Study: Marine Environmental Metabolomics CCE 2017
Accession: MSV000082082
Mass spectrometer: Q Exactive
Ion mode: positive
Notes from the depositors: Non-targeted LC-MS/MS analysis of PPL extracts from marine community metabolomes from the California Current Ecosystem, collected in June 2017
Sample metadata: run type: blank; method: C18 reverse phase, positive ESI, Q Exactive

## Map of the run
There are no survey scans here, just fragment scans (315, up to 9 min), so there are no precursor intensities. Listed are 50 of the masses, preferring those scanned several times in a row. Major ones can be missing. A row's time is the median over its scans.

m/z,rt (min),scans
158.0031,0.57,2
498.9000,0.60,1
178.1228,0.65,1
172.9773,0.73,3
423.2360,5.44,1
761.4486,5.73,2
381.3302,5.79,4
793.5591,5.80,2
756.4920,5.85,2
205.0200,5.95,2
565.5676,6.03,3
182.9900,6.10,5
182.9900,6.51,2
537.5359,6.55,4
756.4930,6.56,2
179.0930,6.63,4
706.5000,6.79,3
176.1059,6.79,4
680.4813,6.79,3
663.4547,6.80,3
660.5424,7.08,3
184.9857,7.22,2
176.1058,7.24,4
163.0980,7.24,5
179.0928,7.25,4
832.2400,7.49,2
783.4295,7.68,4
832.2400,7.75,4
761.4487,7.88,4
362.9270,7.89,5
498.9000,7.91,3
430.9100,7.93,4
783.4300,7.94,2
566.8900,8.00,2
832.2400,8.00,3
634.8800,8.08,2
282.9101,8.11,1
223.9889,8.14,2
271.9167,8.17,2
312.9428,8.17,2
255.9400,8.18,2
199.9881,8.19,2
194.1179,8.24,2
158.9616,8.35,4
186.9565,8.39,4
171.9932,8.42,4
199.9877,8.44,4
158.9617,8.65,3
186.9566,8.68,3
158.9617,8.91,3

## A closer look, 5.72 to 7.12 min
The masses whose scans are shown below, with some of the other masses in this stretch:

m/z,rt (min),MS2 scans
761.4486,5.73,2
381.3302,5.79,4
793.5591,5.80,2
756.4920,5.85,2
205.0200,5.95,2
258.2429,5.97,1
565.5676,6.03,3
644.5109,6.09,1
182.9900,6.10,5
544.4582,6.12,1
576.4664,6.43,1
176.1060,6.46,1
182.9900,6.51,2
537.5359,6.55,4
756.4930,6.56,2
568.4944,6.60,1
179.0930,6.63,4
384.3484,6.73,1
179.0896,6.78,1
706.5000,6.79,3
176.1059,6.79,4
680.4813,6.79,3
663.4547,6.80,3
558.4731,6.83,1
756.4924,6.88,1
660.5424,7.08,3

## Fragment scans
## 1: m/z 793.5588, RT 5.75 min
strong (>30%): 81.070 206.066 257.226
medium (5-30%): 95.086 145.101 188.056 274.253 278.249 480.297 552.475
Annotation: Unassigned.

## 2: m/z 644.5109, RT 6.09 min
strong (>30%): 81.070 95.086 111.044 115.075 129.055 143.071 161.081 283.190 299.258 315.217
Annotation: Ion formula probably C36H70NO8+. Confidence 0.55.
Peak formulas, by exact mass: 81.070: C6H9+ | 95.086: C7H11+ | 111.044: C6H7O2+ | 115.075: C6H11O2+ | 129.055: C6H9O3+ | 143.071: C7H11O3+ | 161.081: C7H13O4+ | 283.190: C16H27O4+ | 299.258: C18H35O3+ | 315.217: C17H31O5+

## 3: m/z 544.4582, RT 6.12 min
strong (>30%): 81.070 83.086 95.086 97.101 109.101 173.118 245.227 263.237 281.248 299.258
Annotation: Likely formula C31H58O6 ([M+NH4]+, ion C31H62NO6+). Confidence 0.93.
Peak formulas, by exact mass: 81.070: C6H9+ | 83.086: C6H11+ | 95.086: C7H11+ | 97.101: C7H13+ | 109.101: C8H13+ | 173.118: C9H17O3+ | 245.227: C18H29+ | 263.237: C18H31O+ | 281.248: C18H33O2+ | 299.258: C18H35O3+

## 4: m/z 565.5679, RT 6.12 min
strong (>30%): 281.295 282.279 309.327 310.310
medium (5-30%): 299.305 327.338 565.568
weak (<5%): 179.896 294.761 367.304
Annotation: Likely formula C36H72N2O2 ([M+H]+, ion C36H73N2O2+). Confidence 0.99. Class: Fatty Acyls.
Ranked candidates for C36H72N2O2 [M+H]+: 57% N-[2-(hexadecanoylamino)ethyl]octadecanamide, CCCCCCCCCCCCCCCCCC(=O)NCCNC(=O)CCCCCCCCCCCCCCC | 43% none of these
Peak formulas, by exact mass: 281.295: C18H37N2+ | 282.279: C18H36NO+ | 299.305: C18H39N2O+ | 309.327: C20H41N2+ | 310.310: C20H40NO+ | 327.338: C20H43N2O+ | 565.568: precursor

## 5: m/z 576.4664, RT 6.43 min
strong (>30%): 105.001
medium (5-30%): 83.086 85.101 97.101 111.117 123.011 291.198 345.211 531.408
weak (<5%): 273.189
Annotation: Likely formula C32H62O5S ([M+NH4]+, ion C32H66NO5S+). Confidence 0.95. Class: Carboxylic acids and derivatives.
Peak formulas, by exact mass: 83.086: C6H11+ | 85.101: C6H13+ | 97.101: C7H13+ | 105.001: C3H5O2S+ | 111.117: C8H15+ | 123.011: C3H7O3S+ | 273.189: C15H29O2S+ | 291.198: C15H31O3S+ | 531.408: C30H59O5S+ (C2H7N lost)

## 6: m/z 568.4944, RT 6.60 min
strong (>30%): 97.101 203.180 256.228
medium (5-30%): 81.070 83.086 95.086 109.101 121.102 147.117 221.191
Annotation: Ion formula probably C34H66NO5+. Confidence 0.57.
Peak formulas, by exact mass: 81.070: C6H9+ | 83.086: C6H11+ | 95.086: C7H11+ | 97.101: C7H13+ | 109.101: C8H13+ | 121.102: C9H13+ | 147.117: C11H15+ | 203.180: C15H23+ | 221.191: C15H25O+ | 256.228: C15H30NO2+

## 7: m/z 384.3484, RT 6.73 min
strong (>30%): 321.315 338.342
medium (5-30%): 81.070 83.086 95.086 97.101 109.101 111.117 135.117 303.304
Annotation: Likely formula C23H45NO3 ([M+H]+, ion C23H46NO3+). Confidence 0.97.
Ranked candidates for C23H45NO3 [M+H]+: 14% 23-amino-23-oxotricosanoic acid, NC(=O)CCCCCCCCCCCCCCCCCCCCCC(=O)O | 86% none of these
Peak formulas, by exact mass: 81.070: C6H9+ | 83.086: C6H11+ | 95.086: C7H11+ | 97.101: C7H13+ | 109.101: C8H13+ | 111.117: C8H15+ | 135.117: C10H15+ | 303.304: C22H39+ | 321.315: C22H41O+ (CH5NO2 lost) | 338.342: C22H44NO+ (CH2O2 lost)

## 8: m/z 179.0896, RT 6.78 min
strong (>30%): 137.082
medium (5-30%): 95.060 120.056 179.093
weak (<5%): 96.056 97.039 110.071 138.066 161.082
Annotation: No confident match or formula.

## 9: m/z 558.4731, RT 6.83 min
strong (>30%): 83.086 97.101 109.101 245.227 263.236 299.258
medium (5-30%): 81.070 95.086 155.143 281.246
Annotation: Likely formula C32H60O6 ([M+NH4]+, ion C32H64NO6+). Confidence 0.88.
Peak formulas, by exact mass: 81.070: C6H9+ | 83.086: C6H11+ | 95.086: C7H11+ | 97.101: C7H13+ | 109.101: C8H13+ | 155.143: C10H19O+ | 245.227: C18H29+ | 263.236: C18H31O+ | 299.258: C18H35O3+

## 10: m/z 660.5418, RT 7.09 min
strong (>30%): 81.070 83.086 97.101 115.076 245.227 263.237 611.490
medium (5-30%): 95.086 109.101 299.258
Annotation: Ranked ion formulas (unconfirmed): C37H74NO8+ 0.75. Assuming C37H74NO8+: assigned ions: 611.490 C36H67O7+, 299.258 C18H35O3+, 263.237 C18H31O+, 245.227 C18H29+, 115.076 C6H11O2+, 109.101 C8H13+, 97.101 C7H13+, 95.086 C7H11+, 83.086 C6H11+, 81.070 C6H9+.

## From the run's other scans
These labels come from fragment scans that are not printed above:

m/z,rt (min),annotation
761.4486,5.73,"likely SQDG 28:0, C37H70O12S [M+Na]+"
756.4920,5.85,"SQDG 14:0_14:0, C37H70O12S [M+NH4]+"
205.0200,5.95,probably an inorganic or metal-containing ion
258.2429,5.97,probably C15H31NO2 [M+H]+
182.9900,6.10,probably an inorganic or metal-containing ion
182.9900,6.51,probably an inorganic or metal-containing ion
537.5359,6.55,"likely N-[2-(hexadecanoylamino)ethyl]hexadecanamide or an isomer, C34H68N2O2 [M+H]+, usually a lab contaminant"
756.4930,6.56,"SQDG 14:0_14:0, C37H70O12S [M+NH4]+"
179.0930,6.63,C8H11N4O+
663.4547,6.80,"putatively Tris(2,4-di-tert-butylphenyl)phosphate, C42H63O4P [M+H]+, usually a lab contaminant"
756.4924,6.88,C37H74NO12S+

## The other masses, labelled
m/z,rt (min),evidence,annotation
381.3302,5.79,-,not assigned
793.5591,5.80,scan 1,not assigned
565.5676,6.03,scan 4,probably C36H72N2O2 [M+H]+
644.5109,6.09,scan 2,tentatively C36H70NO8+
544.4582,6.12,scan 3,probably C31H58O6 [M+NH4]+
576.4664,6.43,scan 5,probably C32H62O5S [M+NH4]+
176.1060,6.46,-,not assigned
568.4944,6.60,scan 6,tentatively C34H66NO5+
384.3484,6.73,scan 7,probably C23H45NO3 [M+H]+
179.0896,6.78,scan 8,not assigned
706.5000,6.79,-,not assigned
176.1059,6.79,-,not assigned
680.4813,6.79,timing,"probably [M+NH4]+ of the molecule that gives 663.4547 (putatively Tris(2,4-di-tert-butylphenyl)phosphate), usually a lab contaminant"
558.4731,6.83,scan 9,probably C32H60O6 [M+NH4]+
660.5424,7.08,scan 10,not assigned

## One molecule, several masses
- At 6.80 min, 2 masses probably come from one molecule, putatively Tris(2,4-di-tert-butylphenyl)phosphate (C42H63O4P), usually a lab contaminant: 663.4547 [M+H]+ and 680.4813 [M+NH4]+.